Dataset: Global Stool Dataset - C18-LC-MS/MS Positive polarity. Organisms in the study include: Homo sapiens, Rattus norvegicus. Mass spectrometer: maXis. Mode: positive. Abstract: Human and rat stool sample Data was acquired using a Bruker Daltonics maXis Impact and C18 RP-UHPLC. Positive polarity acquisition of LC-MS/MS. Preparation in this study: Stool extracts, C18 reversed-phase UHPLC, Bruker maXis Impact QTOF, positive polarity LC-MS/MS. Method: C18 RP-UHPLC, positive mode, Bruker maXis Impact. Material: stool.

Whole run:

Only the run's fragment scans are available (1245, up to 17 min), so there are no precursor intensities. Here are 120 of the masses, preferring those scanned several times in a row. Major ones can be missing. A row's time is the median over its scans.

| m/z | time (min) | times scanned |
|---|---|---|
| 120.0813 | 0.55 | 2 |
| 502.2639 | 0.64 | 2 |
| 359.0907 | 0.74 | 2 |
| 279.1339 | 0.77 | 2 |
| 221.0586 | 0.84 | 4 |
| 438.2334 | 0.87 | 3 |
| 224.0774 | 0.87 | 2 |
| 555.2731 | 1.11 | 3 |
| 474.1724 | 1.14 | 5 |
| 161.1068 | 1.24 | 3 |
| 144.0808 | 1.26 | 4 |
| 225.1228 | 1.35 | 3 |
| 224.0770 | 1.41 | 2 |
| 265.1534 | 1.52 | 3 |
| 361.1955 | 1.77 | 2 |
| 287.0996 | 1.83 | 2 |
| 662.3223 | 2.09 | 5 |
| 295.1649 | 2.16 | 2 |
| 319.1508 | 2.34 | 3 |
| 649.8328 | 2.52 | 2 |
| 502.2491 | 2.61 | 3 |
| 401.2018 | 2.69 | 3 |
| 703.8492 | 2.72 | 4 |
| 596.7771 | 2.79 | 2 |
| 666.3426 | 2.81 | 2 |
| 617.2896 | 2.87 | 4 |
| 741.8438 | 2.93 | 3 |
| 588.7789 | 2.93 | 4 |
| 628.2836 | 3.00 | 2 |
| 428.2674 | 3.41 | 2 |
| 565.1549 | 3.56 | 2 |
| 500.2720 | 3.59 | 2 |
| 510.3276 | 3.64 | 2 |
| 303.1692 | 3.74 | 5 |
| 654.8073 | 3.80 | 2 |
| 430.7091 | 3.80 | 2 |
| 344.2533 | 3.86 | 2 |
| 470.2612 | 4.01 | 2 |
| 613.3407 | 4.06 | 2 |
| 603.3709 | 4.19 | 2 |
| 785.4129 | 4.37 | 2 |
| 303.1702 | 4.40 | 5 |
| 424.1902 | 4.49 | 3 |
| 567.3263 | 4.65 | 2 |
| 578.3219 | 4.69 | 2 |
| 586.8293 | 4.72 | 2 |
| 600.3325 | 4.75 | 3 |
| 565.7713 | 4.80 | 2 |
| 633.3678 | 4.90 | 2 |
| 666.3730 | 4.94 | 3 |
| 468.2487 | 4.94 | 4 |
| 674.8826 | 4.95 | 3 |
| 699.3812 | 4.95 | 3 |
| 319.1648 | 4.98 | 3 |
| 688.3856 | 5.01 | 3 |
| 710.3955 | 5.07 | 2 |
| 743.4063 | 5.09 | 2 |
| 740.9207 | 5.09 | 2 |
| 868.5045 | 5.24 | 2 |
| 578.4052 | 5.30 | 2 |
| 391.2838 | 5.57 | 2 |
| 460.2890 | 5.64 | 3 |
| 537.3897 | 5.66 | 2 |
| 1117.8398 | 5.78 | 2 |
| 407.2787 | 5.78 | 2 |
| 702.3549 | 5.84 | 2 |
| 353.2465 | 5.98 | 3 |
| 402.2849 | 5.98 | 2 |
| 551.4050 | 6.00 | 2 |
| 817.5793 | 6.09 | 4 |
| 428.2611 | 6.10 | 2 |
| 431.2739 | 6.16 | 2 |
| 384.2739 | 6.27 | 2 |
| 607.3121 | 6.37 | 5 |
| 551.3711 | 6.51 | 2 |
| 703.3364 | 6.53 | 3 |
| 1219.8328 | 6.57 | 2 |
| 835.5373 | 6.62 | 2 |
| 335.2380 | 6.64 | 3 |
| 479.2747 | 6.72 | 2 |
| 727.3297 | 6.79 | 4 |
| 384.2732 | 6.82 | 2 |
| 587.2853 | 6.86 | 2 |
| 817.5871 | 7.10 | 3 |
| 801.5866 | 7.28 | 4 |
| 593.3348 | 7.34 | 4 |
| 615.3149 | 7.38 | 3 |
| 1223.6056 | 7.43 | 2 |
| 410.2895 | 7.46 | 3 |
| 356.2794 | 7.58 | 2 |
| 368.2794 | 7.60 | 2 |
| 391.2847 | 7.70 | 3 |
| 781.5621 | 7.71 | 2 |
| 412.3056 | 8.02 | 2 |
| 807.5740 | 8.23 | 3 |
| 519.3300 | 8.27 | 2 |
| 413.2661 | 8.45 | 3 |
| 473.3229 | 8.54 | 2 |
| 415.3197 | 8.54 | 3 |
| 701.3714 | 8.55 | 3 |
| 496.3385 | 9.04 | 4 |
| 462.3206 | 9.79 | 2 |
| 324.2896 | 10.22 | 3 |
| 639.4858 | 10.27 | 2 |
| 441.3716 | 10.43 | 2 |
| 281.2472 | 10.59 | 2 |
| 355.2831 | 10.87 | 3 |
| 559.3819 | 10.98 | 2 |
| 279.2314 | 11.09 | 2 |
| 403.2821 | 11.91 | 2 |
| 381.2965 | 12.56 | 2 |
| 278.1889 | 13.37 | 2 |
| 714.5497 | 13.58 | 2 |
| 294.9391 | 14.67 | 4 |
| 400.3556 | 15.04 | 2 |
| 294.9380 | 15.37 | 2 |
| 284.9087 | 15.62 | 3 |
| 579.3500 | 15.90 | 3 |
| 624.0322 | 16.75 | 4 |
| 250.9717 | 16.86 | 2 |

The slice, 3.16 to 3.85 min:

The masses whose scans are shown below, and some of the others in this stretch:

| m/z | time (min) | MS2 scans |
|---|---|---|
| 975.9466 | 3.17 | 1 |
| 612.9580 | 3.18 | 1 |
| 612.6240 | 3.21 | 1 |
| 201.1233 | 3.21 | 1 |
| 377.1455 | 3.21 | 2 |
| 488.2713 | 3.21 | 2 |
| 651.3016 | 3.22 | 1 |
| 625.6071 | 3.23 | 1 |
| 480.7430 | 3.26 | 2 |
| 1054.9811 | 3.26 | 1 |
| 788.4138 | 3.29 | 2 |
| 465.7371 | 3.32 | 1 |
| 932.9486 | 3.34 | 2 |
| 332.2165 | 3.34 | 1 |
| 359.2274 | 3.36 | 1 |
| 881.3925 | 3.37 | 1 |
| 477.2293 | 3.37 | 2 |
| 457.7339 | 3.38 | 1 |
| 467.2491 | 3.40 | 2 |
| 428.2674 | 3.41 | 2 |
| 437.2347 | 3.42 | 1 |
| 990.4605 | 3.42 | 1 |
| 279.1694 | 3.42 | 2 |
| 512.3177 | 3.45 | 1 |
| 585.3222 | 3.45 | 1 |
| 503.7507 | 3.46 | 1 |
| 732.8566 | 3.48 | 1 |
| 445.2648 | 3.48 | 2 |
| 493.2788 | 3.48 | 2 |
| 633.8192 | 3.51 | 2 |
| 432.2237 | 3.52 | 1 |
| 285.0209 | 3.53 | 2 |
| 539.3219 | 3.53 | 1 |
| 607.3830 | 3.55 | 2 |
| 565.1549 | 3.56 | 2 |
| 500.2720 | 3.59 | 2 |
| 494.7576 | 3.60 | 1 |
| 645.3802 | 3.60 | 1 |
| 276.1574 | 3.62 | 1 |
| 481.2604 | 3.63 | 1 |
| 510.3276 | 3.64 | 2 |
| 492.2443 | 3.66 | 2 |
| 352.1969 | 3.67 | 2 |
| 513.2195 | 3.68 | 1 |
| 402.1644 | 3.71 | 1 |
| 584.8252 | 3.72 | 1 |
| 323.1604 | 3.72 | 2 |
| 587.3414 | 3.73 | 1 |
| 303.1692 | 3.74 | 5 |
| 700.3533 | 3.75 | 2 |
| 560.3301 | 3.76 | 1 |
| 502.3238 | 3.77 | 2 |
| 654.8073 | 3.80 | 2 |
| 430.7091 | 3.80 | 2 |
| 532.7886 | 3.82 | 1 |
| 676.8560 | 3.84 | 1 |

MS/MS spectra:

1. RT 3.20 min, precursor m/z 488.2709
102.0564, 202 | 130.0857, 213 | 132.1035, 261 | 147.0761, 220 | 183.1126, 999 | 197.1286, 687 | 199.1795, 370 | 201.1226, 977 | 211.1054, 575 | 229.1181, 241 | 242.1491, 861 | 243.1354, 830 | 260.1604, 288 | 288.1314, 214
C21H38N5O8+; most likely C21H37N5O8 as [M+H]+. No structure assigned. Confidence 0.95.
Annotated peaks:
  260.1604 = C11H22N3O4+
  243.1354 = C14H17N3O+•
  242.1491 = C11H20N3O3+
  229.1181 = C10H17N2O4+
  201.1226 = C9H17N2O3+
  199.1795 = C11H23N2O+
  197.1286 = C10H17N2O2+
  183.1126 = C9H15N2O2+
  147.0761 = C5H11N2O3+
  130.0857 = C6H12NO2+

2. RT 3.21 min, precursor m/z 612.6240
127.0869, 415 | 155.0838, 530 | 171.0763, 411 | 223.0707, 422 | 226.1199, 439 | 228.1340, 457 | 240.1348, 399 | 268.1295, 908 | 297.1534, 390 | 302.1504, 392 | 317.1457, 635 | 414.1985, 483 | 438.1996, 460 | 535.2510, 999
Low-mass fragments fit 127.0869 C6H11N2O+.

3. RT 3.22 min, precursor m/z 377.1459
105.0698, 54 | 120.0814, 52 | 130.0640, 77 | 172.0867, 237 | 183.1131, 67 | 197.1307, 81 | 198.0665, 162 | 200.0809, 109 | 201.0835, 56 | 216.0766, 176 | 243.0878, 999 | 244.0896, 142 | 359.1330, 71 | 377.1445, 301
Likely Riboflavin, Cc1cc2nc3c(=O)[nH]c(=O)nc-3n(CC(O)C(O)C(O)CO)c2cc1C (C17H20N4O6, [M+H]+). Confidence 0.87. Class: Pteridines and derivatives.
Annotated peaks:
  377.1445 = C17H21N4O6+ precursor
  359.1330 = C17H19N4O5+
  243.0878 = C12H11N4O2+ from *n1c2nc(=O)[nH]c(=O)c-2nc2cc(C)c(C)cc21
  216.0766 = C11H10N3O2+
  200.0809 = C11H10N3O+
  198.0665 = C11H8N3O+
  197.1307 = C15H17+
  183.1131 = C9H15N2O2+
  172.0867 = C10H10N3+
  130.0640 = C9H8N+
  120.0814 = C8H10N+
  105.0698 = C8H9+
Possible structures for C17H20N4O6 [M+H]+ (probability):
  0.87 Riboflavin, Cc1cc2nc3c(=O)[nH]c(=O)nc-3n(CC(O)C(O)C(O)CO)c2cc1C
  0.13 something else

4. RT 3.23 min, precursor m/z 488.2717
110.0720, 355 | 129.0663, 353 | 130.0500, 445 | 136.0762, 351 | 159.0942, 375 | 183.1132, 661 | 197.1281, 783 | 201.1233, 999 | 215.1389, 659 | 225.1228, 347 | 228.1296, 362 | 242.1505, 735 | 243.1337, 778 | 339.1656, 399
C21H38N5O8+; most likely C21H37N5O8 as [M+H]+. No structure assigned. This scan alone may not settle the call. Confidence 0.92.
Annotated peaks:
  339.1656 = C15H23N4O5+
  243.1337 = C11H19N2O4+
  228.1296 = C5H18N5O5+
  225.1228 = C11H17N2O3+
  215.1389 = C10H19N2O3+
  201.1233 = C9H17N2O3+
  197.1281 = C10H17N2O2+
  183.1132 = C9H15N2O2+
  136.0762 = C8H10NO+
  130.0500 = C5H8NO3+
  129.0663 = C5H9N2O2+

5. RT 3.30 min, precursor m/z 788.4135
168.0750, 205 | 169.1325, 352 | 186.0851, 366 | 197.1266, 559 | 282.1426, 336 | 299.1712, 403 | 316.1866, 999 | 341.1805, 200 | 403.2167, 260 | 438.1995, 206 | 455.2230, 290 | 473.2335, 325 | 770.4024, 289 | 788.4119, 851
Tentative composition C33H58N9O13+. Confidence 0.68.
Annotated peaks:
  788.4119 = C33H58N9O13+ precursor
  770.4024 = C33H56N9O12+
  438.1995 = C19H28N5O7+
  169.1325 = C9H17N2O+

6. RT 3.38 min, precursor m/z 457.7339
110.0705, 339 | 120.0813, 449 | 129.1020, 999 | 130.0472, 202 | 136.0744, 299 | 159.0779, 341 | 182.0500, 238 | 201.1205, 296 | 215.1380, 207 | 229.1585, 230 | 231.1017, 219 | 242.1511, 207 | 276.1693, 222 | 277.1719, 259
Low-mass fragments fit 120.0813 C8H10N+, 110.0705 C5H8N3+. Often a marker: 120.0813 (phenylalanine immonium), 110.0705 (histidine immonium); isomers are possible.

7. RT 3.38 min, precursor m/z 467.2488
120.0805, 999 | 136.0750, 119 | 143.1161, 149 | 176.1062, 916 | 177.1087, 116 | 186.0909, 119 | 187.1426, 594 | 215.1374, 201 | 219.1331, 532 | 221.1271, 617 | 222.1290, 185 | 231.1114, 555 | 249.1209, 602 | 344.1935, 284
C22H35N4O7+; most likely C22H34N4O7 as [M+H]+. No structure assigned. Confidence 0.96. Class: Polypeptides.
Annotated peaks:
  249.1209 = C13H17N2O3+
  231.1114 = C13H15N2O2+
  221.1271 = C12H17N2O2+
  219.1331 = C9H19N2O4+
  215.1374 = C10H19N2O3+
  187.1426 = C9H19N2O2+
  186.0909 = C12H12NO+
  176.1062 = C11H14NO+
  136.0750 = C8H10NO+
  120.0805 = C8H10N+
Possible structures for C22H34N4O7 [M+H]+ (probability):
  0.16 CC(C)CC(NC(=O)C(NC(=O)C(N)Cc1ccccc1)C(C)O)C(=O)NC(CO)C(=O)O (in silico)
  0.07 CCC(C)C(NC(=O)C(NC(=O)C(N)Cc1ccccc1)C(C)O)C(=O)NC(CO)C(=O)O (in silico)
  0.77 something else

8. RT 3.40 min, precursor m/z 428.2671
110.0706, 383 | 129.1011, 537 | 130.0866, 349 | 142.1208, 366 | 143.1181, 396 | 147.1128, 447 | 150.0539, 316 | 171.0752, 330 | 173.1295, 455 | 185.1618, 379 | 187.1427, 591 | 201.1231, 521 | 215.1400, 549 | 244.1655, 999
Low-mass fragments fit 143.1181 C7H15N2O+, 130.0866 C6H12NO2+.

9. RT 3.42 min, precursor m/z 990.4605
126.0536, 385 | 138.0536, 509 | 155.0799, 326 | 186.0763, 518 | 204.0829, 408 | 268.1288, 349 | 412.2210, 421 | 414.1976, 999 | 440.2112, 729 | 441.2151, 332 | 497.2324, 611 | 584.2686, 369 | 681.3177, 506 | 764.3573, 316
Not annotated.

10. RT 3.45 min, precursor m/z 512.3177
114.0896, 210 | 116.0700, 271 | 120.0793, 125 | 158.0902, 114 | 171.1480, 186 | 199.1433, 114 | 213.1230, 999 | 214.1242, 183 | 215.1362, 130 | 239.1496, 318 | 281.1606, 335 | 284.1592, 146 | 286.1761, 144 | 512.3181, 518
Low-mass fragments fit 116.0700 C5H10NO2+.

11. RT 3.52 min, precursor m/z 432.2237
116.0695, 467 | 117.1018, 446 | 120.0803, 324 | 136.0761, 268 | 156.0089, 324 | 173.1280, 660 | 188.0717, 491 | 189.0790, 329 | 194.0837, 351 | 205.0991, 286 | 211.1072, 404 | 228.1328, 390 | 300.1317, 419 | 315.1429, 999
Tentative composition C21H30N5O5+. This scan alone may not settle the call. Confidence 0.74.
Annotated peaks:
  315.1429 = C16H19N4O3+
  300.1317 = C16H18N3O3+
  228.1328 = C10H18N3O3+
  211.1072 = C10H15N2O3+
  205.0991 = C16H13+
  194.0837 = C13H10N2+•
  189.0790 = C11H11NO2+•
  173.1280 = C8H17N2O2+
  136.0761 = C8H10NO+
  120.0803 = C8H10N+
  117.1018 = C5H13N2O+
  116.0695 = C5H10NO2+

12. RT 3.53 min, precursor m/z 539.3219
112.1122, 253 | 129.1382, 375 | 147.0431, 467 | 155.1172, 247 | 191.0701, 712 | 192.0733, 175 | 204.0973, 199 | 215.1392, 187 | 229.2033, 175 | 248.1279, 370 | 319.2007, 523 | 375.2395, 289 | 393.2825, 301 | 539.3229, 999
C30H43N4O5+; most likely C30H42N4O5 as [M+H]+. No structure assigned. Confidence 0.95.
Annotated peaks:
  539.3229 = C30H43N4O5+ precursor
  393.2825 = C21H37N4O3+
  319.2007 = C18H27N2O3+
  248.1279 = C14H18NO3+
  215.1392 = C10H19N2O3+
  204.0973 = C7H14N3O4+
  191.0701 = C11H11O3+
  155.1172 = C8H15N2O+
  147.0431 = C9H7O2+
  129.1382 = C7H17N2+
  112.1122 = C7H14N+
Possible structures for C30H42N4O5 [M+H]+ (probability):
  0.13 COc1ccc(C=CC(=O)N2CCCCNCCCNC(c3ccc(O)cc3)CC(=O)NCCC2)cc1OC (in silico)
  0.87 something else

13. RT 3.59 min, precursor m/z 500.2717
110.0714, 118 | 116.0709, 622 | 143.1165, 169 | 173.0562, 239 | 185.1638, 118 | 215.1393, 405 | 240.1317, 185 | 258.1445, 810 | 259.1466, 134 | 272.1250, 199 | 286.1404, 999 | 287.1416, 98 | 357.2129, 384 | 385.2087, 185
C22H38N5O8+; most likely C22H37N5O8 as [M+H]+. No structure assigned. Confidence 0.93.
Annotated peaks:
  385.2087 = C17H29N4O6+
  357.2129 = C16H29N4O5+
  258.1445 = C11H20N3O4+
  215.1393 = C10H19N2O3+
  185.1638 = C10H21N2O+
  173.0562 = C6H9N2O4+
  116.0709 = C5H10NO2+
  110.0714 = C5H8N3+

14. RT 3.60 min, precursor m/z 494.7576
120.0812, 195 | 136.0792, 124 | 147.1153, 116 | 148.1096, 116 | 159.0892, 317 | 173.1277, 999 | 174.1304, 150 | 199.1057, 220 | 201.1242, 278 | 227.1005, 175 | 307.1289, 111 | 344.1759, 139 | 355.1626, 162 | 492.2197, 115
Low-mass fragments fit 120.0812 C8H10N+. Often a marker: 120.0812 (phenylalanine immonium); isomers are possible.

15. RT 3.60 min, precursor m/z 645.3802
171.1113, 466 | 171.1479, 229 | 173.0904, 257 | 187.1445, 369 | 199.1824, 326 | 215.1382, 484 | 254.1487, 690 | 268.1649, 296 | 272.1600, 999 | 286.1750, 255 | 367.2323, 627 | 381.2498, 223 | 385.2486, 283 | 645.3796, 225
Tentative composition C29H53N6O10+. Confidence 0.52.
Annotated peaks:
  645.3796 = C29H53N6O10+ precursor
  286.1750 = C13H24N3O4+
  272.1600 = C12H22N3O4+
  268.1649 = C13H22N3O3+
  254.1487 = C12H20N3O3+
  215.1382 = C10H19N2O3+
  187.1445 = C9H19N2O2+
  171.1479 = C9H19N2O+
Possible structures for C29H52N6O10 [M+H]+ (probability):
  0.21 CCC(C)C(NC(=O)C(CC(C)C)NC(=O)C(NC(=O)C(C)N)C(C)O)C(=O)NC(CC(=O)O)C(=O)NC(CC(C)C)C(=O)O
  0.79 something else

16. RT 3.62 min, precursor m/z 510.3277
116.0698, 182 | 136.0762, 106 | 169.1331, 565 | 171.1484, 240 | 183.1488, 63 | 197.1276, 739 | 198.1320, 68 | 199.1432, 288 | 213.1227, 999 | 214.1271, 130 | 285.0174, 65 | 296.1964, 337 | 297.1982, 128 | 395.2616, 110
C25H44N5O6+; most likely C25H43N5O6 as [M+H]+. No structure assigned. Confidence 0.94. Class: Polypeptides.
Annotated peaks:
  395.2616 = C20H35N4O4+
  296.1964 = C15H26N3O3+
  213.1227 = C10H17N2O3+
  199.1432 = C10H19N2O2+
  197.1276 = C10H17N2O2+
  183.1488 = C10H19N2O+
  171.1484 = C9H19N2O+
  169.1331 = C9H17N2O+
  136.0762 = C8H10NO+
  116.0698 = C5H10NO2+
Possible structures for C25H43N5O6 [M+H]+ (probability):
  0.49 CC(C)C(N)C(=O)NC(C(=O)NC(C(=O)N1CCCC1C(=O)N1CCCC1C(=O)O)C(C)C)C(C)C
  0.03 CC(C)C(N)C(=O)NC(C(=O)N1CCCC1C(=O)NC(C(=O)N1CCCC1C(=O)O)C(C)C)C(C)C
  0.48 something else

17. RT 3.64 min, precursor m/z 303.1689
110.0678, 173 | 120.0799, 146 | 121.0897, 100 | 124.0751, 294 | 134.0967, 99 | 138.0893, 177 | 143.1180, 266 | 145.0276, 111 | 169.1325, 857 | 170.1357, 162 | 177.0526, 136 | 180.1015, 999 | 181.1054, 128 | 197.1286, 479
C17H23N2O3+; most likely C17H22N2O3 as [M+H]+. No structure assigned. This scan alone may not settle the call. Confidence 0.77.
Annotated peaks:
  197.1286 = C10H17N2O2+
  180.1015 = C10H14NO2+
  169.1325 = C9H17N2O+
  145.0276 = C9H5O2+
  143.1180 = C7H15N2O+
  134.0967 = C9H12N+
  124.0751 = C7H10NO+
  120.0799 = C8H10N+

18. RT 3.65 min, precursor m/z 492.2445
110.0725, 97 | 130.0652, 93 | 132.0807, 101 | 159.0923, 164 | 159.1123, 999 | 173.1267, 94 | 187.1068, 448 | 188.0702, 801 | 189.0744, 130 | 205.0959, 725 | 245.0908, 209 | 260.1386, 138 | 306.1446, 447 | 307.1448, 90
C23H34N5O7+; most likely C23H33N5O7 as [M+H]+. No structure assigned. Confidence 0.96.
Annotated peaks:
  306.1446 = C15H20N3O4+
  260.1386 = C14H18N3O2+
  245.0908 = C13H13N2O3+
  205.0959 = C11H13N2O2+
  188.0702 = C11H10NO2+
  187.1068 = C8H15N2O3+
  159.1123 = C7H15N2O2+
  159.0923 = C10H11N2+
  132.0807 = C9H10N+
  130.0652 = C9H8N+
Possible structures for C23H33N5O7 [M+H]+ (probability):
  0.18 CC(C)C(NC(=O)C(N)CO)C(=O)NC(C(=O)NC(Cc1c[nH]c2ccccc12)C(=O)O)C(C)O (in silico)
  0.82 something else

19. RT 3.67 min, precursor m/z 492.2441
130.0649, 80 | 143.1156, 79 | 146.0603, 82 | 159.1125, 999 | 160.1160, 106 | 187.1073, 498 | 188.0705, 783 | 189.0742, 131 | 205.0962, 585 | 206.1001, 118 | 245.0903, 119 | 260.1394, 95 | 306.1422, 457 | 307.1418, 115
C23H34N5O7+; most likely C23H33N5O7 as [M+H]+. No structure assigned. Confidence 0.95.
Annotated peaks:
  307.1418 = C16H21NO5+•
  260.1394 = C14H18N3O2+
  245.0903 = C13H13N2O3+
  205.0962 = C11H13N2O2+
  188.0705 = C11H10NO2+
  187.1073 = C8H15N2O3+
  159.1125 = C7H15N2O2+
  146.0603 = C9H8NO+
  130.0649 = C9H8N+
Possible structures for C23H33N5O7 [M+H]+ (probability):
  0.18 CC(C)C(NC(=O)C(N)CO)C(=O)NC(C(=O)NC(Cc1c[nH]c2ccccc12)C(=O)O)C(C)O (in silico)
  0.82 something else

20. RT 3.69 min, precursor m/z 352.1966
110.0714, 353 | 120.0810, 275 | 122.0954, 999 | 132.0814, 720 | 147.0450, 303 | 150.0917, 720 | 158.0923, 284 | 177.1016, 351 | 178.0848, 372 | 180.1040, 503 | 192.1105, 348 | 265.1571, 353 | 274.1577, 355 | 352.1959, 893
Low-mass fragments fit 150.0917 C9H12NO+, 132.0814 C9H10N+, 120.0810 C8H10N+. Often a marker: 120.0810 (phenylalanine immonium); isomers are possible.

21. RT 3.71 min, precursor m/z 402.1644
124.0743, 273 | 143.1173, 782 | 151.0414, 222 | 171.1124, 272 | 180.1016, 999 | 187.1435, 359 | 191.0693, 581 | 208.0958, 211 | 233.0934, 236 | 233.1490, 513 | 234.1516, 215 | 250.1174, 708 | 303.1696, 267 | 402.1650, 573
Formula candidates: C20H24N3O6+ 0.19.

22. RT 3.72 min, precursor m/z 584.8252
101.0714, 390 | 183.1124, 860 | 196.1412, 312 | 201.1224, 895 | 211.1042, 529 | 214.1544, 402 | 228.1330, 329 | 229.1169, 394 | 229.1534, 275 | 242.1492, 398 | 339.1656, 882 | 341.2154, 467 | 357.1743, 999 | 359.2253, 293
Low-mass fragments fit 101.0714 C4H9N2O+.

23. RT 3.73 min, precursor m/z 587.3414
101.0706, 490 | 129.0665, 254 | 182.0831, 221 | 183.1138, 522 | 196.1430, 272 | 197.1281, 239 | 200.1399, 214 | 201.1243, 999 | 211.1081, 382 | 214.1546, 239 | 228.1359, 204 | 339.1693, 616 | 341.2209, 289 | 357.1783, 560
C26H47N6O9+; most likely C26H46N6O9 as [M+H]+. No structure assigned. Confidence 0.96. Class: Carboxylic acids and derivatives.
Annotated peaks:
  341.2209 = C18H31NO5+•
  214.1546 = C10H20N3O2+
  211.1081 = C10H15N2O3+
  201.1243 = C12H15N3+•
  197.1281 = C10H17N2O2+
  196.1430 = C10H18N3O+
  182.0831 = C12H10N2+•
  129.0665 = C5H9N2O2+
  101.0706 = C4H9N2O+

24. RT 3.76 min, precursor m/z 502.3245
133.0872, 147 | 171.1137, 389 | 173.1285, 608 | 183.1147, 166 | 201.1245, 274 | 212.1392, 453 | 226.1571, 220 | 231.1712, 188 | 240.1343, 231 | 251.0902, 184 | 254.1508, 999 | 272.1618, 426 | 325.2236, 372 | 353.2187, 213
C23H44N5O7+; most likely C23H43N5O7 as [M+H]+. No structure assigned. Confidence 0.94.
Annotated peaks:
  353.2187 = C17H29N4O4+
  325.2236 = C16H29N4O3+
  240.1343 = C11H18N3O3+
  231.1712 = C11H23N2O3+
  226.1571 = C16H20N+
  212.1392 = C10H18N3O2+
  201.1245 = C12H15N3+•
  173.1285 = C8H17N2O2+
  133.0872 = C9H11N+•

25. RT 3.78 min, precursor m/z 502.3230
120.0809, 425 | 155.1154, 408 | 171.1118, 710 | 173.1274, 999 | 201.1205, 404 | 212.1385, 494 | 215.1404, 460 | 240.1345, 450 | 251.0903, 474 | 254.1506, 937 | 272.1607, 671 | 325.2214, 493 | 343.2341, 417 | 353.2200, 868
C23H44N5O7+; most likely C23H43N5O7 as [M+H]+. No structure assigned. Confidence 0.92.
Annotated peaks:
  343.2341 = C16H31N4O4+
  272.1607 = C12H22N3O4+
  240.1345 = C11H18N3O3+
  215.1404 = C13H17N3+•
  212.1385 = C10H18N3O2+
  173.1274 = C8H17N2O2+
  171.1118 = C8H15N2O2+
  120.0809 = C8H10N+

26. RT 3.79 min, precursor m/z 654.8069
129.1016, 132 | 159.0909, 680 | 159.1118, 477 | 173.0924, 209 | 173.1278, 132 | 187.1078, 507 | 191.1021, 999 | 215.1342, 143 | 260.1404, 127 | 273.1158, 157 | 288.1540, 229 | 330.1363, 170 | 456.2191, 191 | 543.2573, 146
Low-mass fragments fit 159.0909 C10H11N2+. Often a marker: 159.0909 (tryptophan immonium); isomers are possible.

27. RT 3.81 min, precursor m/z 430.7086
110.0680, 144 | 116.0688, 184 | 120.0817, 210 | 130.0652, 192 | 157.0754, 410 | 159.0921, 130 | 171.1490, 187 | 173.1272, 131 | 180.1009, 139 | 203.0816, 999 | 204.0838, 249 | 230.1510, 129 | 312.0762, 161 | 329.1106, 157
Low-mass fragments fit 157.0754 C10H9N2+, 130.0652 C9H8N+. Often a marker: 130.0652 (indole methylene); isomers are possible.

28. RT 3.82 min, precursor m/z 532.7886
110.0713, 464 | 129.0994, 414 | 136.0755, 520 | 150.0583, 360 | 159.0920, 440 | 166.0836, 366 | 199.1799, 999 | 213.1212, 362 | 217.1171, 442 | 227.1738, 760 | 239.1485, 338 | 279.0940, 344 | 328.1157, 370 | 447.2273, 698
Not annotated.

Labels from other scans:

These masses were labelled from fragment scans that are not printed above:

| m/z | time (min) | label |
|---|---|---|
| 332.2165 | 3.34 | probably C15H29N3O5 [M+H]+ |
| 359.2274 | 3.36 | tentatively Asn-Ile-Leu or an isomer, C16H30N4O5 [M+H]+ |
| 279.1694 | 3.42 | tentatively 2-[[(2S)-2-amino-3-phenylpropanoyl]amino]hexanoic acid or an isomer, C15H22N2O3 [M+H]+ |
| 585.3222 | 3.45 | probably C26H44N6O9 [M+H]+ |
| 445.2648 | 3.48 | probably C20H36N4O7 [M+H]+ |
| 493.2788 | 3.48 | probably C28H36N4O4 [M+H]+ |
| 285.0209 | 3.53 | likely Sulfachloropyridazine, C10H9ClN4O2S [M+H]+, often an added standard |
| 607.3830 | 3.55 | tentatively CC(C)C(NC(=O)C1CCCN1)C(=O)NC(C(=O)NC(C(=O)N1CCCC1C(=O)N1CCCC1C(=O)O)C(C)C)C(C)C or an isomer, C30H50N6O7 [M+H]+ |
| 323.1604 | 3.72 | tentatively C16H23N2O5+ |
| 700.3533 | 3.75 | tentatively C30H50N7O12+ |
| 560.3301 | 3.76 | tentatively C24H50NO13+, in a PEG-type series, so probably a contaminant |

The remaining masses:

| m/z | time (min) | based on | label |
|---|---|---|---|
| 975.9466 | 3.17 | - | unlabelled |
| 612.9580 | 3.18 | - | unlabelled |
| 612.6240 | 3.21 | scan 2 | unlabelled |
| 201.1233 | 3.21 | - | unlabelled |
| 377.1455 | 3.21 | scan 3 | likely Riboflavin, C17H20N4O6 [M+H]+ |
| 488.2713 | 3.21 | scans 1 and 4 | probably C21H37N5O8 [M+H]+ |
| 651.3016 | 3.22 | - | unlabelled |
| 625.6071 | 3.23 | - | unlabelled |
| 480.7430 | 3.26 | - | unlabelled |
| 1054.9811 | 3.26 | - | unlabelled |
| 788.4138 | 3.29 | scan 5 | tentatively C33H58N9O13+ |
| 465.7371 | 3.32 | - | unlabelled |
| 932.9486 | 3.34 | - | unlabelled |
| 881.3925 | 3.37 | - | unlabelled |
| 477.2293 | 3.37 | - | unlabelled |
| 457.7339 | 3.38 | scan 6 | unlabelled |
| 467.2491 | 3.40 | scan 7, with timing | probably C22H34N4O7 [M+H]+, though it may just be [M+Na]+ of the molecule that gives 445.2648 (C20H36N4O7) |
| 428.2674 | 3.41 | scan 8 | unlabelled |
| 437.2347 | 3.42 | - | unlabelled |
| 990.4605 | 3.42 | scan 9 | unlabelled |
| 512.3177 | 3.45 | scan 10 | unlabelled |
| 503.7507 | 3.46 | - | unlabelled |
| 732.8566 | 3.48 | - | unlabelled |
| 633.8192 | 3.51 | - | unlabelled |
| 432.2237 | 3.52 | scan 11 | tentatively C21H30N5O5+ |
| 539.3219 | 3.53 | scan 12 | probably C30H42N4O5 [M+H]+ |
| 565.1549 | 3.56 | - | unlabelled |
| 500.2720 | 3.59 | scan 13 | probably C22H37N5O8 [M+H]+ |
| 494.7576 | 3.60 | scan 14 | unlabelled |
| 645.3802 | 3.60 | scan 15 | tentatively C29H53N6O10+ |
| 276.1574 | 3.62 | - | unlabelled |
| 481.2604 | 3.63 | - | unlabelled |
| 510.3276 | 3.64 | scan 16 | probably C25H43N5O6 [M+H]+ |
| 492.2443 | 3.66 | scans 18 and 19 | probably C23H33N5O7 [M+H]+ |
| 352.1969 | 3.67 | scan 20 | unlabelled |
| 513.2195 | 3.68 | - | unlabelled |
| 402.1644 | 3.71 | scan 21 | unlabelled |
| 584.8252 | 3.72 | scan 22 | unlabelled |
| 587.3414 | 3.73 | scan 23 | probably C26H46N6O9 [M+H]+ |
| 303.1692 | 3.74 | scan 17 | probably C17H22N2O3 [M+H]+ |
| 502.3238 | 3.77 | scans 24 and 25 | probably C23H43N5O7 [M+H]+ |
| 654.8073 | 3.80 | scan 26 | unlabelled |
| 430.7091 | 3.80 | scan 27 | unlabelled |
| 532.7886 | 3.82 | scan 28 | unlabelled |
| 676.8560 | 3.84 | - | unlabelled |